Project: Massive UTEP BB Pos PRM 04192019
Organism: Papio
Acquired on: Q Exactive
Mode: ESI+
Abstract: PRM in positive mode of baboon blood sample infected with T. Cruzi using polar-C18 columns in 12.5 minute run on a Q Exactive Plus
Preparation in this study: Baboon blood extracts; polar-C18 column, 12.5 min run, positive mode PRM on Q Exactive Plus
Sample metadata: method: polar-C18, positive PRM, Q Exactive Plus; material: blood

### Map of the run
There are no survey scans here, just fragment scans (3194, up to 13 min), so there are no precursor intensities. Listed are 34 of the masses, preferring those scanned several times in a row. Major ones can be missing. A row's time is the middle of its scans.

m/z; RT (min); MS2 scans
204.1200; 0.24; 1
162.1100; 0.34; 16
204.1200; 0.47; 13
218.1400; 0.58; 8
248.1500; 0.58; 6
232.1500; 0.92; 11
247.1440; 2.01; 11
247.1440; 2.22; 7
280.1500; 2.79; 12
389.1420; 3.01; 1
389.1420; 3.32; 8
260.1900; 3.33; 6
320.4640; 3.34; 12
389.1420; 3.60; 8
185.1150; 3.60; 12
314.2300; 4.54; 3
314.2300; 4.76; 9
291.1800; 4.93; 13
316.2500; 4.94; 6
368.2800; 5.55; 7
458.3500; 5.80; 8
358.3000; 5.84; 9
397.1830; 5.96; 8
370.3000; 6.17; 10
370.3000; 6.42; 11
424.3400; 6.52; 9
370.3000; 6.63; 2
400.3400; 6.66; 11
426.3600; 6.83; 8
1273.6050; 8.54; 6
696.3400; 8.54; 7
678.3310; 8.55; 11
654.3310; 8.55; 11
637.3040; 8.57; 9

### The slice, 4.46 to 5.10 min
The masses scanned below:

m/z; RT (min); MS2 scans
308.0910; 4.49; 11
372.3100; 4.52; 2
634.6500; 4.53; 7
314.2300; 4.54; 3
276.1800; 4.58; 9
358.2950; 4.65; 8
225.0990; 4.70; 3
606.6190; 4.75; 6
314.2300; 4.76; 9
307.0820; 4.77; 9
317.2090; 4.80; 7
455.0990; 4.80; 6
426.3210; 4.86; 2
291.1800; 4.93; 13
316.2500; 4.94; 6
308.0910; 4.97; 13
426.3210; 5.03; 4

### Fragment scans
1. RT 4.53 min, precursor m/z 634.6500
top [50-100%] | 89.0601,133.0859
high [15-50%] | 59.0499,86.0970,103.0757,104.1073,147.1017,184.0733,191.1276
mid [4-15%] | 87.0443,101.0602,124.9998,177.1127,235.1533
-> Low-mass fragments fit 104.1073 C5H14NO+, 89.0601 C4H9O2+, 87.0443 C4H7O2+, 86.0970 C5H12N+, 59.0499 C3H7O+.

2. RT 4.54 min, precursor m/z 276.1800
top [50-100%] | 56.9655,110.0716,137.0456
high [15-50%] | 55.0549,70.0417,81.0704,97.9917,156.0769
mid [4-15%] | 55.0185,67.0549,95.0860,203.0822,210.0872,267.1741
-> Best ion formula, uncertain: C13H26NO5+. The call may need more than this one scan. (p = 0.60).
Peak assignments:
m/z 55.0185 C3H3O+
m/z 55.0549 C4H7+
m/z 67.0549 C5H7+
m/z 81.0704 C6H9+
m/z 95.0860 C7H11+
m/z 137.0456 C4H9O5+

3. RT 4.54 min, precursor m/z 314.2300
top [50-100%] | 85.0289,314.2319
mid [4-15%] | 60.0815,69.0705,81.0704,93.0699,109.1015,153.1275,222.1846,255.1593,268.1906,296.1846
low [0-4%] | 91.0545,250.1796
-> Best ion formula, uncertain: C17H32NO4+. (p = 0.76).
Peak assignments:
m/z 60.0815 C3H10N+
m/z 69.0705 C5H9+
m/z 81.0704 C6H9+
m/z 85.0289 C4H5O2+
m/z 93.0699 C7H9+
m/z 109.1015 C8H13+
m/z 153.1275 C10H17O+
m/z 222.1846 C14H24NO+
m/z 255.1593 C14H23O4+
m/z 268.1906 C15H26NO3+
m/z 314.2319 C17H32NO4+ precursor

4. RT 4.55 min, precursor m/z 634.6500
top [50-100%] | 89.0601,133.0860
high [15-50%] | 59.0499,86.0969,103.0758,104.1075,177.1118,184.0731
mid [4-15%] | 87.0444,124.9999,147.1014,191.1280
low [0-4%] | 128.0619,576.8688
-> Low-mass fragments fit 104.1075 C5H14NO+, 89.0601 C4H9O2+, 87.0444 C4H7O2+, 86.0969 C5H12N+, 59.0499 C3H7O+.

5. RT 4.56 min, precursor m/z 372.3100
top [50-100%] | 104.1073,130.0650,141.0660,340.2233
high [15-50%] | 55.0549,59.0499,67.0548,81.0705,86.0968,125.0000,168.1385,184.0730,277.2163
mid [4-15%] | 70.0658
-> Low-mass fragments fit 104.1073 C5H14NO+, 86.0968 C5H12N+, 81.0705 C6H9+, 70.0658 C4H8N+, 67.0548 C5H7+, 59.0499 C3H7O+, 55.0549 C4H7+.

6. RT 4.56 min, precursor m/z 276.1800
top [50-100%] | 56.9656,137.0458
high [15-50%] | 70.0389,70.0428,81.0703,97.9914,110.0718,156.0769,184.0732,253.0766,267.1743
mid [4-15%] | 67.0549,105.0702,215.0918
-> Low-mass fragments fit 105.0702 C8H9+, 81.0703 C6H9+, 70.0389 C2H4N3+, 67.0549 C5H7+.

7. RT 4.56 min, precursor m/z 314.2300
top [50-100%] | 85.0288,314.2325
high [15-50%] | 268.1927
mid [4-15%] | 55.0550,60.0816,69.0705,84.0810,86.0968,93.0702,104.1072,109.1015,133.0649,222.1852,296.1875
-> Best ion formula, uncertain: C17H32NO4+. (p = 0.76).
Peak assignments:
m/z 55.0550 C4H7+
m/z 60.0816 C3H10N+
m/z 69.0705 C5H9+
m/z 84.0810 C5H10N+
m/z 85.0288 C4H5O2+
m/z 86.0968 C5H12N+
m/z 93.0702 C7H9+
m/z 104.1072 C5H14NO+
m/z 109.1015 C8H13+
m/z 133.0649 C9H9O+
m/z 222.1852 C14H24NO+
m/z 268.1927 C15H26NO3+
m/z 314.2325 C17H32NO4+ precursor

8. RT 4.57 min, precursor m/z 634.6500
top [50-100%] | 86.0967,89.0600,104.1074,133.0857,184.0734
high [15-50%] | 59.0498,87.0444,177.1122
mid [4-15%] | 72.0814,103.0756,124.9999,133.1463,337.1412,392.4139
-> Low-mass fragments fit 133.1463 C5H17N4+, 104.1074 C5H14NO+, 89.0600 C4H9O2+, 87.0444 C4H7O2+, 86.0967 C5H12N+, 72.0814 C4H10N+, 59.0498 C3H7O+.

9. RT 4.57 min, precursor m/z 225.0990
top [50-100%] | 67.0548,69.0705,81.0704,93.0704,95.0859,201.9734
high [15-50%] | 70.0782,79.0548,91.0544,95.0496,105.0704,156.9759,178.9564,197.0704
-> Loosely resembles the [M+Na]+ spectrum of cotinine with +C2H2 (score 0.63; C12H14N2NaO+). Low-mass fragments fit 105.0704 C8H9+, 95.0859 C7H11+, 93.0704 C7H9+, 91.0544 C7H7+, 81.0704 C6H9+, 79.0548 C6H7+, 69.0705 C5H9+, 67.0548 C5H7+.

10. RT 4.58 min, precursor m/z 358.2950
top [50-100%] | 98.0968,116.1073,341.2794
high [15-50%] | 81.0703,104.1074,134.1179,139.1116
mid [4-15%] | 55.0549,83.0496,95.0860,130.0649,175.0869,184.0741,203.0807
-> Best ion formula, uncertain: C20H40NO4+. A better scan would help confirm this. (p = 0.76).
Peak assignments:
m/z 55.0549 C4H7+
m/z 81.0703 C6H9+
m/z 83.0496 C5H7O+
m/z 95.0860 C7H11+
m/z 98.0968 C6H12N+
m/z 104.1074 C5H14NO+
m/z 116.1073 C6H14NO+
m/z 130.0649 C9H8N+
m/z 134.1179 C6H16NO2+
m/z 139.1116 C9H15O+

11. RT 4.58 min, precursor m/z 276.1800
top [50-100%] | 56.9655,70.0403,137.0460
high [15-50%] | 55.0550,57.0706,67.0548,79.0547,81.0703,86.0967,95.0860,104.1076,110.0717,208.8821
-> Best ion formula, uncertain: C13H26NO5+. The call may need more than this one scan. (p = 0.61).
Peak assignments:
m/z 55.0550 C4H7+
m/z 57.0706 C4H9+
m/z 67.0548 C5H7+
m/z 79.0547 C6H7+
m/z 81.0703 C6H9+
m/z 86.0967 C5H12N+
m/z 95.0860 C7H11+
m/z 104.1076 C5H14NO+
m/z 137.0460 C4H9O5+

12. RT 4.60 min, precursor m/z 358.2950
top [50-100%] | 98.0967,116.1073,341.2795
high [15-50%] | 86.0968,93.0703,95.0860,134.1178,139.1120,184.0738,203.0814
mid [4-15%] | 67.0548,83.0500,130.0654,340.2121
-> Best ion formula, uncertain: C20H40NO4+. A better scan would help confirm this. (p = 0.74).
Peak assignments:
m/z 67.0548 C5H7+
m/z 83.0500 C5H7O+
m/z 86.0968 C5H12N+
m/z 93.0703 C7H9+
m/z 95.0860 C7H11+
m/z 98.0967 C6H12N+
m/z 116.1073 C6H14NO+
m/z 130.0654 C9H8N+
m/z 134.1178 C6H16NO2+
m/z 139.1120 C9H15O+

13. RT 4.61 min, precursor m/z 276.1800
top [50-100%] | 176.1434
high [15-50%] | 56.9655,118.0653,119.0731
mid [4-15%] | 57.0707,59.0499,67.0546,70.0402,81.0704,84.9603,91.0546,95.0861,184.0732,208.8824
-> Best ion formula, uncertain: C13H26NO5+. A better scan would help confirm this. (p = 0.81).
Peak assignments:
m/z 57.0707 C4H9+
m/z 59.0499 C3H7O+
m/z 67.0546 C5H7+
m/z 81.0704 C6H9+
m/z 91.0546 C7H7+
m/z 95.0861 C7H11+
m/z 118.0653 C8H8N+
m/z 176.1434 C12H18N+

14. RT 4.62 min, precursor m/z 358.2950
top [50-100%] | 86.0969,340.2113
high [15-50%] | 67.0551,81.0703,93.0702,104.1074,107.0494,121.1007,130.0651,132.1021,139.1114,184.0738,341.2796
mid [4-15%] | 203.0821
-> Low-mass fragments fit 104.1074 C5H14NO+, 93.0702 C7H9+, 86.0969 C5H12N+, 81.0703 C6H9+, 67.0551 C5H7+.

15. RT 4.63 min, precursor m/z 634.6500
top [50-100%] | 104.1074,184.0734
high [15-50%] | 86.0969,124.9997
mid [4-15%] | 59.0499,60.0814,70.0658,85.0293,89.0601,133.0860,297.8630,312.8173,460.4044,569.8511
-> Low-mass fragments fit 104.1074 C5H14NO+, 89.0601 C4H9O2+, 86.0969 C5H12N+, 85.0293 C4H5O2+, 70.0658 C4H8N+, 60.0814 C3H10N+, 59.0499 C3H7O+.

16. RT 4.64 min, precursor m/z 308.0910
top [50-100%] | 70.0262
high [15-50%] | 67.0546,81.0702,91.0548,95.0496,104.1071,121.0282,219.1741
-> Low-mass fragments fit 104.1071 C5H14NO+, 91.0548 C7H7+, 81.0702 C6H9+, 67.0546 C5H7+.

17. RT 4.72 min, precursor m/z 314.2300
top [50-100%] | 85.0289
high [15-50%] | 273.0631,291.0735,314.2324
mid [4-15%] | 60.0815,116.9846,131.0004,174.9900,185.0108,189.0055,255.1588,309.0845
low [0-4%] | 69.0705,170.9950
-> Best ion formula, uncertain: C17H32NO4+. (p = 0.78).
Peak assignments:
m/z 60.0815 C3H10N+
m/z 85.0289 C4H5O2+
m/z 255.1588 C14H23O4+
m/z 314.2324 C17H32NO4+ precursor

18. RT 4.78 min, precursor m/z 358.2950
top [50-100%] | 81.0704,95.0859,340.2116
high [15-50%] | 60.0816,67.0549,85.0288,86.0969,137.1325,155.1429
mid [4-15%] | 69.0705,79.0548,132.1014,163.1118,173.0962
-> The ion is C20H40NO4+. A better scan would help confirm this. (p = 0.93).
Peak assignments:
m/z 67.0549 C5H7+
m/z 69.0705 C5H9+
m/z 79.0548 C6H7+
m/z 81.0704 C6H9+
m/z 85.0288 C4H5O2+
m/z 95.0859 C7H11+
m/z 137.1325 C10H17+
m/z 155.1429 C10H19O+
m/z 163.1118 C11H15O+
m/z 173.0962 C12H13O+

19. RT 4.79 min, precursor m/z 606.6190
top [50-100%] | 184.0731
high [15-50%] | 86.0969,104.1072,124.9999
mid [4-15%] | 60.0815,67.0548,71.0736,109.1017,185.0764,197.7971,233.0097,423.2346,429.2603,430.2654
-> Low-mass fragments fit 109.1017 C8H13+, 104.1072 C5H14NO+, 86.0969 C5H12N+, 60.0815 C3H10N+.

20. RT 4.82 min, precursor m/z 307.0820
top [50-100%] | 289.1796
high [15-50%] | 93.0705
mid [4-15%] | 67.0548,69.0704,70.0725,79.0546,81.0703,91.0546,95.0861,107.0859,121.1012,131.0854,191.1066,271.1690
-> Low-mass fragments fit 107.0859 C8H11+, 95.0861 C7H11+, 93.0705 C7H9+, 91.0546 C7H7+, 81.0703 C6H9+, 79.0546 C6H7+, 69.0704 C5H9+, 67.0548 C5H7+.

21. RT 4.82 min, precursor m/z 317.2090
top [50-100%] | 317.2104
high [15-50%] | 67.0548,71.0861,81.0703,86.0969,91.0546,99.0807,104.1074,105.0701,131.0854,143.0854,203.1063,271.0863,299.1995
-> Tentative formulas, best first: C15H29N2O5+ 0.48. Mass differences fit H2O to 299.1995. Low-mass fragments fit 105.0701 C8H9+, 104.1074 C5H14NO+, 91.0546 C7H7+, 86.0969 C5H12N+, 81.0703 C6H9+, 71.0861 C5H11+, 67.0548 C5H7+.

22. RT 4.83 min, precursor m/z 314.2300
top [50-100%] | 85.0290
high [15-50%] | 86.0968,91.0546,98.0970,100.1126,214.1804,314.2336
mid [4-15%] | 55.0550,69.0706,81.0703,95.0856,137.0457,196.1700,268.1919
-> Best ion formula, uncertain: C17H32NO4+. A better scan would help confirm this. (p = 0.63).
Peak assignments:
m/z 55.0550 C4H7+
m/z 69.0706 C5H9+
m/z 81.0703 C6H9+
m/z 85.0290 C4H5O2+
m/z 86.0968 C5H12N+
m/z 91.0546 C7H7+
m/z 95.0856 C7H11+
m/z 98.0970 C6H12N+
m/z 100.1126 C6H14N+
m/z 196.1700 C12H22NO+
m/z 214.1804 C12H24NO2+
m/z 268.1919 C15H26NO3+
m/z 314.2336 C17H32NO4+ precursor

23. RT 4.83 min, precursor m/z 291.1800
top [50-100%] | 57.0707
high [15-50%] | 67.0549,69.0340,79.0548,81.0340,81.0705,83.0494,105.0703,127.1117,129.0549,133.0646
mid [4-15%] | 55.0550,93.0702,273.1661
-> C14H27O6+; most likely C14H26O6 as [M+H]+. No structure assigned. (p = 0.87).
Peak assignments:
m/z 55.0550 C4H7+
m/z 57.0707 C4H9+
m/z 67.0549 C5H7+
m/z 69.0340 C4H5O+
m/z 79.0548 C6H7+
m/z 81.0340 C5H5O+
m/z 81.0705 C6H9+
m/z 83.0494 C5H7O+
m/z 93.0702 C7H9+
m/z 105.0703 C8H9+
m/z 127.1117 C8H15O+
m/z 129.0549 C6H9O3+
m/z 133.0646 C9H9O+

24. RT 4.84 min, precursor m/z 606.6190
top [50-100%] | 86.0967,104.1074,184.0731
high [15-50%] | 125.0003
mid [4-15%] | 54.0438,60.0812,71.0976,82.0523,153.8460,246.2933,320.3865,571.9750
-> Low-mass fragments fit 104.1074 C5H14NO+, 86.0967 C5H12N+, 60.0812 C3H10N+.

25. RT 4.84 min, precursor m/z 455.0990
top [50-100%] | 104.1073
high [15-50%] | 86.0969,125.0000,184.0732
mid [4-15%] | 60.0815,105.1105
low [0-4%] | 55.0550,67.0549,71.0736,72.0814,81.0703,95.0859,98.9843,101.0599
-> Low-mass fragments fit 104.1073 C5H14NO+, 86.0969 C5H12N+, 60.0815 C3H10N+.

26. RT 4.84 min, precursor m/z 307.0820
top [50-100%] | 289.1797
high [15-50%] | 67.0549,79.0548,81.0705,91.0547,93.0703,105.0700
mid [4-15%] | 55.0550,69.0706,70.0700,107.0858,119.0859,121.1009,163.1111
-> Best ion formula, uncertain: C15H15O7+. The call may need more than this one scan. (p = 0.57).
Peak assignments:
m/z 55.0550 C4H7+
m/z 67.0549 C5H7+
m/z 69.0706 C5H9+
m/z 79.0548 C6H7+
m/z 81.0705 C6H9+
m/z 91.0547 C7H7+
m/z 93.0703 C7H9+
m/z 105.0700 C8H9+
m/z 107.0858 C8H11+
m/z 119.0859 C9H11+

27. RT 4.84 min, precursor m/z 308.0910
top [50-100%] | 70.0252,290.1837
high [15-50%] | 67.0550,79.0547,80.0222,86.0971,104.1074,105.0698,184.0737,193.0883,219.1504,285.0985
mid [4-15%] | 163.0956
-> Low-mass fragments fit 104.1074 C5H14NO+, 86.0971 C5H12N+, 79.0547 C6H7+, 67.0550 C5H7+.

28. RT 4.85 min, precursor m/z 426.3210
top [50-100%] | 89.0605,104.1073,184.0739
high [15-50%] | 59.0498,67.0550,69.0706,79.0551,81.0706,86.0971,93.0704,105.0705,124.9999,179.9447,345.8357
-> Low-mass fragments fit 105.0705 C8H9+, 104.1073 C5H14NO+, 93.0704 C7H9+, 89.0605 C4H9O2+, 86.0971 C5H12N+, 81.0706 C6H9+, 79.0551 C6H7+, 69.0706 C5H9+, 67.0550 C5H7+, 59.0498 C3H7O+.

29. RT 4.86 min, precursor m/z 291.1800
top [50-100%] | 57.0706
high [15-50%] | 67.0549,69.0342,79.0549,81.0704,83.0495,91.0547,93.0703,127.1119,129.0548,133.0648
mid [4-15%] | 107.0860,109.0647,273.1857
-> C14H27O6+; most likely C14H26O6 as [M+H]+. No structure assigned. (p = 0.80).
Peak assignments:
m/z 57.0706 C4H9+
m/z 67.0549 C5H7+
m/z 69.0342 C4H5O+
m/z 79.0549 C6H7+
m/z 81.0704 C6H9+
m/z 83.0495 C5H7O+
m/z 91.0547 C7H7+
m/z 93.0703 C7H9+
m/z 107.0860 C8H11+
m/z 109.0647 C7H9O+
m/z 127.1119 C8H15O+
m/z 129.0548 C6H9O3+
m/z 133.0648 C9H9O+

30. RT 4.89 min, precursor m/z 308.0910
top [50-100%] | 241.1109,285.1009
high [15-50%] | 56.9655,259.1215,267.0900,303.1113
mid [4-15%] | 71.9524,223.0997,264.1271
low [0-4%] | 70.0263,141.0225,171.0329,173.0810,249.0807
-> Reads as metal adduct ion. (p = 0.63)

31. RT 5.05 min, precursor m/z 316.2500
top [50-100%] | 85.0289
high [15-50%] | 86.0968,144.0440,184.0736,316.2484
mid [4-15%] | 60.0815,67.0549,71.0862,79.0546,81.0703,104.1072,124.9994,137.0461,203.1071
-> Best ion formula, uncertain: C17H34NO4+. (p = 0.87).
Peak assignments:
m/z 60.0815 C3H10N+
m/z 67.0549 C5H7+
m/z 71.0862 C5H11+
m/z 79.0546 C6H7+
m/z 81.0703 C6H9+
m/z 85.0289 C4H5O2+
m/z 86.0968 C5H12N+
m/z 104.1072 C5H14NO+
m/z 316.2484 C17H34NO4+ precursor

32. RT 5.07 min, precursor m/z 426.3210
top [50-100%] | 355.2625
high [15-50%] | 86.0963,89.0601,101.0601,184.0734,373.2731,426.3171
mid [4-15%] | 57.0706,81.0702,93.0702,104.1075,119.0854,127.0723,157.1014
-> Low-mass fragments fit 157.1014 C12H13+, 104.1075 C5H14NO+, 93.0702 C7H9+, 89.0601 C4H9O2+, 86.0963 C5H12N+, 81.0702 C6H9+, 57.0706 C4H9+.

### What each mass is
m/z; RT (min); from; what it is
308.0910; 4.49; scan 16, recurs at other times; not assigned (perhaps background, or a peak's tail)
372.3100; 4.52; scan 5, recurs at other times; not assigned (perhaps background, or a peak's tail)
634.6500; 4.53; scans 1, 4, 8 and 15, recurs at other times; not assigned (perhaps background, or a peak's tail)
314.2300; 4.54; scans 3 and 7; tentatively C17H32NO4+
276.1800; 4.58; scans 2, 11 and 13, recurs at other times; tentatively C13H26NO5+ (perhaps background, or a peak's tail)
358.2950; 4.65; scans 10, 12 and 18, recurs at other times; tentatively C20H40NO4+ (perhaps background, or a peak's tail)
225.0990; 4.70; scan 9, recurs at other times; not assigned (perhaps background, or a peak's tail)
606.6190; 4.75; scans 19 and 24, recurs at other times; not assigned (perhaps background, or a peak's tail)
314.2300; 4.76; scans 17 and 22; tentatively C17H32NO4+
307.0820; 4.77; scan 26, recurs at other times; tentatively C15H15O7+ (perhaps background, or a peak's tail)
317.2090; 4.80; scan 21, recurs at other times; not assigned (perhaps background, or a peak's tail)
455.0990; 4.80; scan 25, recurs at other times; not assigned (perhaps background, or a peak's tail)
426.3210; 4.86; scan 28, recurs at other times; not assigned (perhaps background, or a peak's tail)
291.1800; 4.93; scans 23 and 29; probably C14H26O6 [M+H]+
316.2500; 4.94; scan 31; tentatively C17H34NO4+
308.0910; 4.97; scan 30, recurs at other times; probably a metal adduct ion (perhaps background, or a peak's tail)
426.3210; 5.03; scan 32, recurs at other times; not assigned (perhaps background, or a peak's tail)